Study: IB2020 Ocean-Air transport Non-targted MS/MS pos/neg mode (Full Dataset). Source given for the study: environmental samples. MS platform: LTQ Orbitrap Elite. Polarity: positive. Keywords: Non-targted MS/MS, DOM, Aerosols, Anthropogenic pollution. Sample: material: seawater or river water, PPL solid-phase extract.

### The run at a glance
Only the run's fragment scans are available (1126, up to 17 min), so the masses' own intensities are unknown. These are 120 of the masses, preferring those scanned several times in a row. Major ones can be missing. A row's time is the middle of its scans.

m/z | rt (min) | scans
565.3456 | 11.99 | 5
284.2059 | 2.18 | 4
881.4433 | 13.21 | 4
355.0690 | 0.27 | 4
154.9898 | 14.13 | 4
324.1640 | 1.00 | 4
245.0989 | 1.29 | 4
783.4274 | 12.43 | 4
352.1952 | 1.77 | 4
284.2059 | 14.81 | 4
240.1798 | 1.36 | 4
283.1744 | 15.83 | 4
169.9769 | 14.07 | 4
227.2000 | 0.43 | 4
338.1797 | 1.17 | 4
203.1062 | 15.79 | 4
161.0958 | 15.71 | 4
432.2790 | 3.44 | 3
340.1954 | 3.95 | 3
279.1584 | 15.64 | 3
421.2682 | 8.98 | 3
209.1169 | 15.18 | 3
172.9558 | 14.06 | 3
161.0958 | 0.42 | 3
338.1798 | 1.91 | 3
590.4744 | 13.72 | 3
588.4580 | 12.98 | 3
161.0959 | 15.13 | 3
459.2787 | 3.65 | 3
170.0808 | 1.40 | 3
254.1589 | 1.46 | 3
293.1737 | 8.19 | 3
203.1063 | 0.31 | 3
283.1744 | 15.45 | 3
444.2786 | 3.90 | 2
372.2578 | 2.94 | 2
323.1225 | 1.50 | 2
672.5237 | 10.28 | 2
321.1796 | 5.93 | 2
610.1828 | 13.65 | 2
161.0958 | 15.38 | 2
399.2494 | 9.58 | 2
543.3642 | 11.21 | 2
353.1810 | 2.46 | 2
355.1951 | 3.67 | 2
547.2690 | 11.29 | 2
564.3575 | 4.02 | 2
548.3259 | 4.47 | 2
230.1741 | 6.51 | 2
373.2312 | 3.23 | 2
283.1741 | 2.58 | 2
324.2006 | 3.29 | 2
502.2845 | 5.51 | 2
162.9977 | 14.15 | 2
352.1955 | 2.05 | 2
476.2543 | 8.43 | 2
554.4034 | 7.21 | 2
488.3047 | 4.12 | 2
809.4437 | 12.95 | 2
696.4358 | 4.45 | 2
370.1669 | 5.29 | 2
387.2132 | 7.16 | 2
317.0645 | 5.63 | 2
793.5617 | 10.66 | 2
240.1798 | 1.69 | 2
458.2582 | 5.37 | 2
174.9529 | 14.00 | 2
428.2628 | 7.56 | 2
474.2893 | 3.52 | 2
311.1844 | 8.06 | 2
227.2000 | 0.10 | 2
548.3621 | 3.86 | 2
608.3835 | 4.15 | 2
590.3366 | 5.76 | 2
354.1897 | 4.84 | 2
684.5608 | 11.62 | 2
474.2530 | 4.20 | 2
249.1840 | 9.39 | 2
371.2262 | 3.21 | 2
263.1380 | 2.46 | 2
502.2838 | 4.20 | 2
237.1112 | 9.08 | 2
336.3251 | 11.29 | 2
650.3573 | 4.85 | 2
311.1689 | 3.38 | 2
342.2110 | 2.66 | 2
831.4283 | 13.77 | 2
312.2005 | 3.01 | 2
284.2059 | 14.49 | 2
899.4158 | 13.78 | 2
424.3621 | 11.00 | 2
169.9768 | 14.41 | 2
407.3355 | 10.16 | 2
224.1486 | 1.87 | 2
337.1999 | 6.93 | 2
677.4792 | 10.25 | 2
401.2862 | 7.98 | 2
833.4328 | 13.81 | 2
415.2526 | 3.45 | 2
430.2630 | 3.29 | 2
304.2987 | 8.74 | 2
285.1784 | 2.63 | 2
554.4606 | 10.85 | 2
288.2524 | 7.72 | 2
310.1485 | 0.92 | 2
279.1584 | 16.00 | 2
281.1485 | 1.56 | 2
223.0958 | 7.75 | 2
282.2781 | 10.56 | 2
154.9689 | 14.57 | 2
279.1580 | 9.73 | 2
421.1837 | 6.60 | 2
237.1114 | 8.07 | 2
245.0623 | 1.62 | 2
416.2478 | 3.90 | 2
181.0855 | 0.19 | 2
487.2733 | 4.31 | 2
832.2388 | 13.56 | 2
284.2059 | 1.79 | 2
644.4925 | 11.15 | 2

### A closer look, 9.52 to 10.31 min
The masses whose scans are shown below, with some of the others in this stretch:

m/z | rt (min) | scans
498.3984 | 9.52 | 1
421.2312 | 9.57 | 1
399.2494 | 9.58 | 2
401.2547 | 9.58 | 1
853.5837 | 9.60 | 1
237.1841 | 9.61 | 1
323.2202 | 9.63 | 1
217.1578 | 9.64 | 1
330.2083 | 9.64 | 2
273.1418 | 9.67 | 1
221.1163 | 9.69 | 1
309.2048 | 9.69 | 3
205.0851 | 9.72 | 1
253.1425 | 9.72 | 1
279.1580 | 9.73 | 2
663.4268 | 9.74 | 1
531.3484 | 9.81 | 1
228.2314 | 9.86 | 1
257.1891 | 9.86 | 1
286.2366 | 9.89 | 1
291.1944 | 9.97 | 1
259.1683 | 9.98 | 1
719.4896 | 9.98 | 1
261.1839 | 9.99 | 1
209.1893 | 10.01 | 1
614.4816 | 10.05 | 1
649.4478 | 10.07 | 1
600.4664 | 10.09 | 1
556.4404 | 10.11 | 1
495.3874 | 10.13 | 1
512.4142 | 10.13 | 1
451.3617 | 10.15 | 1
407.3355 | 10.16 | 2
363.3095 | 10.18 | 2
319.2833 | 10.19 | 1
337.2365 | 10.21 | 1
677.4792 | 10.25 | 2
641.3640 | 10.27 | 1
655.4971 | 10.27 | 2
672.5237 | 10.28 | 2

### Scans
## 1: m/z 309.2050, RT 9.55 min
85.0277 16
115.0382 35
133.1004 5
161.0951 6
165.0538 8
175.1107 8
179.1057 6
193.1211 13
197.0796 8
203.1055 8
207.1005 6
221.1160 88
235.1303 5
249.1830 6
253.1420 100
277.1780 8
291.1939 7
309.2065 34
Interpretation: Ion formula C18H29O4+; adduct and structure open.
Peak formulas, by exact mass: 85.0277 C4H5O2+ | 115.0382 C5H7O3+ | 133.1004 C10H13+ | 161.0951 C11H13O+ | 165.0538 C9H9O3+ | 175.1107 C12H15O+ | 179.1057 C11H15O2+ | 193.1211 C12H17O2+ | 197.0796 C10H13O4+ | 207.1005 C12H15O3+ | 221.1160 C13H17O3+ loss of C5H12O | 249.1830 C16H25O2+ loss of C2H4O2 | 253.1420 C14H21O4+ loss of C4H8 | 277.1780 C17H25O3+ loss of CH4O | 291.1939 C18H27O3+ loss of H2O | 309.2065 C18H29O4+ precursor

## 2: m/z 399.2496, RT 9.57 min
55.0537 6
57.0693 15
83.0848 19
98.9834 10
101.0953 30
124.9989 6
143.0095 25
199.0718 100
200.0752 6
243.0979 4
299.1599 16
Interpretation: [M+H]+, C18H39O7P, CCCCOCCOP(=O)(OCCOCCCC)OCCOCCCC, Tri(butoxyethyl)phosphate [level 2]. Belongs to Organic acids and derivatives / Organic phosphoric acids and derivatives.
Peak formulas, by exact mass: 57.0693 C4H9+ | 83.0848 C6H11+ | 98.9834 H4O4P+ | 101.0953 C6H13O+ | 124.9989 C2H6O4P+ | 143.0095 C2H8O5P+ | 199.0718 C6H16O5P+ | 243.0979 C8H20O6P+ | 299.1599 C12H28O6P+

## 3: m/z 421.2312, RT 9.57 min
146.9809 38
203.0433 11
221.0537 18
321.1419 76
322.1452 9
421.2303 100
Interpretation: Elutes with scan 2, and together they fit one molecule, C18H39O7P, as [M+H]+ there and [M+Na]+ here. The ion is then C18H39NaO7P+.
Peak formulas, by exact mass: 146.9809 C2H5NaO4P+ | 203.0433 C6H13NaO4P+ | 221.0537 C6H15NaO5P+ | 321.1419 C12H27NaO6P+ | 421.2303 C18H39NaO7P+ precursor
Candidates for C18H39O7P [M+Na]+, with the chance of each: 17% Tri(butoxyethyl)phosphate, CCCCOCCOP(=O)(OCCOCCCC)OCCOCCCC | 83% something else

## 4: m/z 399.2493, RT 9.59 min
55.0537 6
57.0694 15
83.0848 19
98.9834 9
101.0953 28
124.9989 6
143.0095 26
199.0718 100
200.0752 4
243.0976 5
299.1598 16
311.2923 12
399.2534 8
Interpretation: [M+H]+ of Tri(butoxyethyl)phosphate (C18H39O7P); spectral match. CCCCOCCOP(=O)(OCCOCCCC)OCCOCCCC.
Peak formulas, by exact mass: 57.0694 C4H9+ | 83.0848 C6H11+ | 98.9834 H4O4P+ | 101.0953 C6H13O+ | 124.9989 C2H6O4P+ | 143.0095 C2H8O5P+ | 199.0718 C6H16O5P+ | 243.0976 C8H20O6P+ | 299.1598 C12H28O6P+

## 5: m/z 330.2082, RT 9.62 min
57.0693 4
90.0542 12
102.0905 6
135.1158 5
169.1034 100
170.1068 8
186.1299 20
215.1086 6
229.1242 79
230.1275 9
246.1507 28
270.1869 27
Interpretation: C17H32NO3S+; most likely C17H31NO3S as [M+H]+. No structure assigned. Class: Carboxylic acids and derivatives.
Peak formulas, by exact mass: 57.0693 C4H9+ | 90.0542 C3H8NO2+ | 102.0905 C5H12NO+ | 135.1158 C10H15+ | 169.1034 C10H17S+ | 186.1299 C10H20NS+ | 215.1086 C11H19O2S+ | 229.1242 C12H21O2S+ | 246.1507 C12H24NO2S+ loss of C5H8O | 270.1869 C15H28NOS+ loss of C2H4O2

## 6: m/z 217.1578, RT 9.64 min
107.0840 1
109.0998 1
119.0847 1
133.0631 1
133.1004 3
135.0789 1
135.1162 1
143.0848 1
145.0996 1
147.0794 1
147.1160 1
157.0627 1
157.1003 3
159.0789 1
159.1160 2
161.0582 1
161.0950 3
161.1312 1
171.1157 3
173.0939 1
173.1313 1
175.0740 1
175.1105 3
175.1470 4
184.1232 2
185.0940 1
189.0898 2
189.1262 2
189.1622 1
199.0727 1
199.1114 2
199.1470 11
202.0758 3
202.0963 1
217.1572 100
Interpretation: Ion formula C15H21O+; adduct and structure open.
Peak formulas, by exact mass: 107.0840 C8H11+ | 109.0998 C8H13+ | 119.0847 C9H11+ loss of C6H10O | 133.0631 C9H9O+ loss of C6H12 | 133.1004 C10H13+ loss of C5H8O | 135.0789 C9H11O+ loss of C6H10 | 135.1162 C10H15+ loss of C5H6O | 143.0848 C11H11+ loss of C4H10O | 145.0996 C11H13+ loss of C4H8O | 147.0794 C10H11O+ loss of C5H10 | 147.1160 C11H15+ loss of C4H6O | 157.1003 C12H13+ loss of C3H8O | 159.0789 C11H11O+ loss of C4H10 | 159.1160 C12H15+ loss of C3H6O | 161.0950 C11H13O+ loss of C4H8 | 161.1312 C12H17+ loss of C3H4O | 171.1157 C13H15+ loss of C2H6O | 173.1313 C13H17+ loss of C2H4O | 175.1105 C12H15O+ loss of C3H6 | 175.1470 C13H19+ loss of C2H2O | 184.1232 C14H16+• | 189.1262 C13H17O+ loss of C2H4 | 189.1622 C14H21+ loss of CO | 199.1470 C15H19+ loss of H2O | 217.1572 C15H21O+ precursor

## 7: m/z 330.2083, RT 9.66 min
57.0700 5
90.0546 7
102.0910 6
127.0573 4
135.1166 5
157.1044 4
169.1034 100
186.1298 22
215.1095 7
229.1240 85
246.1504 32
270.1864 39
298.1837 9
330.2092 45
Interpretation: C17H32NO3S+; most likely C17H31NO3S as [M+H]+. No structure assigned. Class: Carboxylic acids and derivatives.
Peak formulas, by exact mass: 57.0700 C4H9+ | 90.0546 C3H8NO2+ | 102.0910 C5H12NO+ | 127.0573 C7H11S+ | 135.1166 C10H15+ | 157.1044 C9H17S+ | 169.1034 C10H17S+ | 186.1298 C10H20NS+ | 215.1095 C11H19O2S+ | 229.1240 C12H21O2S+ | 246.1504 C12H24NO2S+ loss of C5H8O | 270.1864 C15H28NOS+ loss of C2H4O2 | 330.2092 C17H32NO3S+ precursor

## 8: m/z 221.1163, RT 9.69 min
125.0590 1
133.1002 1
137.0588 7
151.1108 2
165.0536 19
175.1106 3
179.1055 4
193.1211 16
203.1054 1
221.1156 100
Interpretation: Ion formula C13H17O3+; adduct and structure open.
Peak formulas, by exact mass: 125.0590 C7H9O2+ loss of C6H8O | 133.1002 C10H13+ loss of C3H4O3 | 137.0588 C8H9O2+ loss of C5H8O | 151.1108 C10H15O+ loss of C3H2O2 | 165.0536 C9H9O3+ loss of C4H8 | 175.1106 C12H15O+ loss of CH2O2 | 179.1055 C11H15O2+ loss of C2H2O | 193.1211 C12H17O2+ loss of CO | 203.1054 C13H15O2+ loss of H2O | 221.1156 C13H17O3+ precursor

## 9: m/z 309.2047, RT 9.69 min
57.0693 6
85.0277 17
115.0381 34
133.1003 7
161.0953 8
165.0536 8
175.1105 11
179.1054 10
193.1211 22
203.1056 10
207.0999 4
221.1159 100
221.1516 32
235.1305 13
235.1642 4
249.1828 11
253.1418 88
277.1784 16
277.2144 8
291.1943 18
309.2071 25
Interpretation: Ion formula C18H29O4+; adduct and structure open.
Peak formulas, by exact mass: 57.0693 C4H9+ | 85.0277 C4H5O2+ | 115.0381 C5H7O3+ | 133.1003 C10H13+ | 161.0953 C11H13O+ | 165.0536 C9H9O3+ | 175.1105 C12H15O+ | 179.1054 C11H15O2+ | 193.1211 C12H17O2+ | 207.0999 C12H15O3+ | 221.1159 C13H17O3+ loss of C5H12O | 221.1516 C14H21O2+ loss of C4H8O2 | 235.1305 C14H19O3+ loss of C4H10O | 249.1828 C16H25O2+ loss of C2H4O2 | 253.1418 C14H21O4+ loss of C4H8 | 277.1784 C17H25O3+ loss of CH4O | 291.1943 C18H27O3+ loss of H2O | 309.2071 C18H29O4+ precursor

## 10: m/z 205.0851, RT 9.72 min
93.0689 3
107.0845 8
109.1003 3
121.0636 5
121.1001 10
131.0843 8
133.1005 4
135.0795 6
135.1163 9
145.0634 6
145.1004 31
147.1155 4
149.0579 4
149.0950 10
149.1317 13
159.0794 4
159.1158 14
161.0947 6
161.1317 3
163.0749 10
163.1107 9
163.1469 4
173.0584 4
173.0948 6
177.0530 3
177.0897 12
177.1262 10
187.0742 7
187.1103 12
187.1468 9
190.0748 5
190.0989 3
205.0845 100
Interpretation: Ion formula C12H13O3+; adduct and structure open.
Peak formulas, by exact mass: 93.0689 C7H9+ | 107.0845 C8H11+ loss of C4H2O3 | 121.0636 C8H9O+ loss of C4H4O2 | 121.1001 C9H13+ loss of C3O3 | 131.0843 C10H11+ loss of C2H2O3 | 133.1005 C10H13+ loss of C2O3 | 135.0795 C9H11O+ loss of C3H2O2 | 145.0634 C10H9O+ loss of C2H4O2 | 149.0579 C9H9O2+ loss of C3H4O | 149.0950 C10H13O+ loss of C2O2 | 159.0794 C11H11O+ loss of CH2O2 | 161.0947 C11H13O+ loss of CO2 | 163.0749 C10H11O2+ loss of C2H2O | 173.0584 C11H9O2+ loss of CH4O | 177.0530 C10H9O3+ loss of C2H4 | 177.0897 C11H13O2+ loss of CO | 187.0742 C12H11O2+ loss of H2O | 205.0845 C12H13O3+ precursor

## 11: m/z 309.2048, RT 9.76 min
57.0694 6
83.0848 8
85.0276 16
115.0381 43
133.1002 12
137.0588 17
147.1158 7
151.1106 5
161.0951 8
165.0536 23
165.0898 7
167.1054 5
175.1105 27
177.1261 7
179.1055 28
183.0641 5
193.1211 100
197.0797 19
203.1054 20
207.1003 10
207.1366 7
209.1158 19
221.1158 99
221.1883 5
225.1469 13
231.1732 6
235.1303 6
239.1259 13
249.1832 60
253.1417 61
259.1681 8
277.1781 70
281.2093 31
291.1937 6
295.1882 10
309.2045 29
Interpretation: Ion formula C18H29O4+; adduct and structure open.
Peak formulas, by exact mass: 57.0694 C4H9+ | 83.0848 C6H11+ | 85.0276 C4H5O2+ | 115.0381 C5H7O3+ | 133.1002 C10H13+ | 137.0588 C8H9O2+ | 147.1158 C11H15+ | 151.1106 C10H15O+ | 161.0951 C11H13O+ | 165.0536 C9H9O3+ | 165.0898 C10H13O2+ | 167.1054 C10H15O2+ | 175.1105 C12H15O+ | 177.1261 C12H17O+ | 179.1055 C11H15O2+ | 183.0641 C9H11O4+ | 193.1211 C12H17O2+ | 197.0797 C10H13O4+ | 207.1003 C12H15O3+ | 207.1366 C13H19O2+ | 209.1158 C12H17O3+ | 221.1158 C13H17O3+ loss of C5H12O | 221.1883 C15H25O+ loss of C3H4O3 | 225.1469 C13H21O3+ loss of C5H8O | 231.1732 C16H23O+ loss of C2H6O3 | 235.1303 C14H19O3+ loss of C4H10O | 239.1259 C13H19O4+ loss of C5H10 | 249.1832 C16H25O2+ loss of C2H4O2 | 253.1417 C14H21O4+ loss of C4H8 | 259.1681 C17H23O2+ | 277.1781 C17H25O3+ loss of CH4O | 281.2093 C17H29O3+ loss of CO | 291.1937 C18H27O3+ loss of H2O | 295.1882 C17H27O4+ loss of CH2 | 309.2045 C18H29O4+ precursor

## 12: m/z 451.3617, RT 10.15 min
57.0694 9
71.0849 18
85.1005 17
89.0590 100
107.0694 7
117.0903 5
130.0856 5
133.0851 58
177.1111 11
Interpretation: C24H51O7+; most likely C24H50O7 as [M+H]+. No structure assigned. Class: Organooxygen compounds.
Peak formulas, by exact mass: 57.0694 C4H9+ | 71.0849 C5H11+ | 85.1005 C6H13+ | 107.0694 C4H11O3+ | 117.0903 C6H13O2+

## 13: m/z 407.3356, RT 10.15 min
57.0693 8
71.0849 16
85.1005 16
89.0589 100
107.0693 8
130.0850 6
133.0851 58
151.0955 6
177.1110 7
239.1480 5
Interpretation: Neutral formula C22H46O6 ([M+H]+); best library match Laureth-5, SMILES CCCCCCCCCCCCOCCOCCOCCOCCOCCO. Chain isomers are possible. Compound class: Organooxygen compounds.
Peak formulas, by exact mass: 57.0693 C4H9+ | 71.0849 C5H11+ | 85.1005 C6H13+ | 151.0955 C6H15O4+ | 239.1480 C10H23O6+

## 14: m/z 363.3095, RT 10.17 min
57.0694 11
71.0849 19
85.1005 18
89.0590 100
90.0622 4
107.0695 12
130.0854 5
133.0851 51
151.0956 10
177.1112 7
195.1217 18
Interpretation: Level 3: C20H42O5 | [M+H]+ | 3,6,9,12-Tetraoxatetracosan-1-ol or isomer | CCCCCCCCCCCCOCCOCCOCCOCCO Branching and double-bond position are not determined by this spectrum.
Peak formulas, by exact mass: 57.0694 C4H9+ | 71.0849 C5H11+ | 85.1005 C6H13+ | 107.0695 C4H11O3+ | 151.0956 C6H15O4+ | 195.1217 C8H19O5+

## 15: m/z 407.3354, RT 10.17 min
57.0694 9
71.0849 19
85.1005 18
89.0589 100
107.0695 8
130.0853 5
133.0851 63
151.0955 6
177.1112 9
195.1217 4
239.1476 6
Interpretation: C22H46O6, seen as [M+H]+. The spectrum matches Laureth-5, CCCCCCCCCCCCOCCOCCOCCOCCOCCO (MSI level 2). Branching and double-bond position are not determined by this spectrum.
Peak formulas, by exact mass: 57.0694 C4H9+ | 71.0849 C5H11+ | 85.1005 C6H13+ | 151.0955 C6H15O4+ | 195.1217 C8H19O5+ | 239.1476 C10H23O6+

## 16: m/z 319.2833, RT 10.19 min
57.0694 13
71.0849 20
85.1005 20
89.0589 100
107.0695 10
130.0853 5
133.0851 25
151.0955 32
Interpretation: Triethylene Glycol Monododecyl Ether, C18H38O4, [M+H]+, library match (level 2). SMILES C(CCC)CCCCCCCCOCCOCCOCCO Chain, branch and double-bond positions are not determined.
Peak formulas, by exact mass: 57.0694 C4H9+ | 71.0849 C5H11+ | 85.1005 C6H13+ | 107.0695 C4H11O3+ | 151.0955 C6H15O4+

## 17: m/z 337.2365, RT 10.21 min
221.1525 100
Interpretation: Ion formula C20H33O4+; adduct and structure open.
Peak formulas, by exact mass: 221.1525 C14H21O2+

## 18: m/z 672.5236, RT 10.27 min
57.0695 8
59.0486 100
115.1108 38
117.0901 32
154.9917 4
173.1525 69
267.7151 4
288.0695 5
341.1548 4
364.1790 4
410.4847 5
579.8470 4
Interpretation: C34H74NO11+; most likely C34H70O11 as [M+NH4]+. No structure assigned.
Peak formulas, by exact mass: 57.0695 C4H9+ | 59.0486 C3H7O+ | 115.1108 C7H15O+ | 117.0901 C6H13O2+ | 173.1525 C10H21O2+
Candidates for C34H70O11 [M+NH4]+, with the chance of each: 20% CCCCOC(C)COC(C)COC(C)COC(C)COC(C)COC(C)COC(C)COC(C)COC(C)COC(C)CO | 18% CCCCOCC(C)OCC(C)OCC(C)OCC(C)OCC(C)OCC(C)OCC(C)OCC(C)OCC(C)OCC(C)O (in silico) | 62% something else

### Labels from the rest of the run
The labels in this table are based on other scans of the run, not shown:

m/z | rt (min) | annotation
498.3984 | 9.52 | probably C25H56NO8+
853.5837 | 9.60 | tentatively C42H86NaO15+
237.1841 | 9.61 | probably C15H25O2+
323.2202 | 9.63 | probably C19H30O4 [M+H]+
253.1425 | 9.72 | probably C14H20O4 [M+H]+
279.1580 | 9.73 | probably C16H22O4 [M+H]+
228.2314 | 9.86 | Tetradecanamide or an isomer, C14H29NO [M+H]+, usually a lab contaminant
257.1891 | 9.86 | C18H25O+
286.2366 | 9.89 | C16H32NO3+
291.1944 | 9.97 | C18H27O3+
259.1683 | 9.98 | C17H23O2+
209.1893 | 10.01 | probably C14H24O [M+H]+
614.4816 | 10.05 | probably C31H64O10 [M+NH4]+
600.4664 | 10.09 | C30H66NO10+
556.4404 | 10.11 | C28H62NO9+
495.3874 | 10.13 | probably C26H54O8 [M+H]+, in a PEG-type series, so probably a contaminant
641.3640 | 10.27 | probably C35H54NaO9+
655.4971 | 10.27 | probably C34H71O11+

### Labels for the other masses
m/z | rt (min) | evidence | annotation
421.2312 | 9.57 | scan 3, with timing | probably [M+Na]+ of the molecule that gives 399.2494 (putatively Tri(butoxyethyl)phosphate), usually a lab contaminant
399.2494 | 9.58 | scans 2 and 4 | putatively Tri(butoxyethyl)phosphate, C18H39O7P [M+H]+, usually a lab contaminant
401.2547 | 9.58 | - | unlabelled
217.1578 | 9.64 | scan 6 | C15H21O+
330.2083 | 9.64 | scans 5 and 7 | probably C17H31NO3S [M+H]+
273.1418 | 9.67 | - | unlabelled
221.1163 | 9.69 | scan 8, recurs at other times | C13H17O3+ (perhaps background, or a peak's tail)
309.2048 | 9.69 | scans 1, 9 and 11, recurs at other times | C18H29O4+ (perhaps background, or a peak's tail)
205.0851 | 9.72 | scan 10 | C12H13O3+
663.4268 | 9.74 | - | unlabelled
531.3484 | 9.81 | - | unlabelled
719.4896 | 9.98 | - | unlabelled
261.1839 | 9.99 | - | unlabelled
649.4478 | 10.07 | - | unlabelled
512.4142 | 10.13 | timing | probably [M+NH4]+ of the molecule that gives 495.3874 (C26H54O8), in a PEG-type series, so probably a contaminant
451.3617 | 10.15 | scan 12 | probably C24H50O7 [M+H]+, in a PEG-type series, so probably a contaminant
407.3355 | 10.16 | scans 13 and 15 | putatively Laureth-5 or an isomer, C22H46O6 [M+H]+, usually a lab contaminant
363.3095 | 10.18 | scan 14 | tentatively 3,6,9,12-Tetraoxatetracosan-1-ol or an isomer, C20H42O5 [M+H]+, usually a lab contaminant
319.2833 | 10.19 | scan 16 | putatively Triethylene Glycol Monododecyl Ether or an isomer, C18H38O4 [M+H]+, usually a lab contaminant
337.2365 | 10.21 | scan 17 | C20H33O4+
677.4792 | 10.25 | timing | probably [M+Na]+ of the molecule that gives 672.5237 (C34H70O11)
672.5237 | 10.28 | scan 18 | probably C34H70O11 [M+NH4]+

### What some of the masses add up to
- At 9.58 min, 2 masses probably come from one molecule, putatively Tri(butoxyethyl)phosphate (C18H39O7P), usually a lab contaminant: 399.2494 [M+H]+ and 421.2312 [M+Na]+.
- At 10.13 min, 2 masses probably come from one molecule, C26H54O8, in a PEG-type series, so probably a contaminant: 495.3874 [M+H]+ and 512.4142 [M+NH4]+.
- At 10.28 min, 2 masses probably come from one molecule, C34H70O11: 672.5237 [M+NH4]+ and 677.4792 [M+Na]+.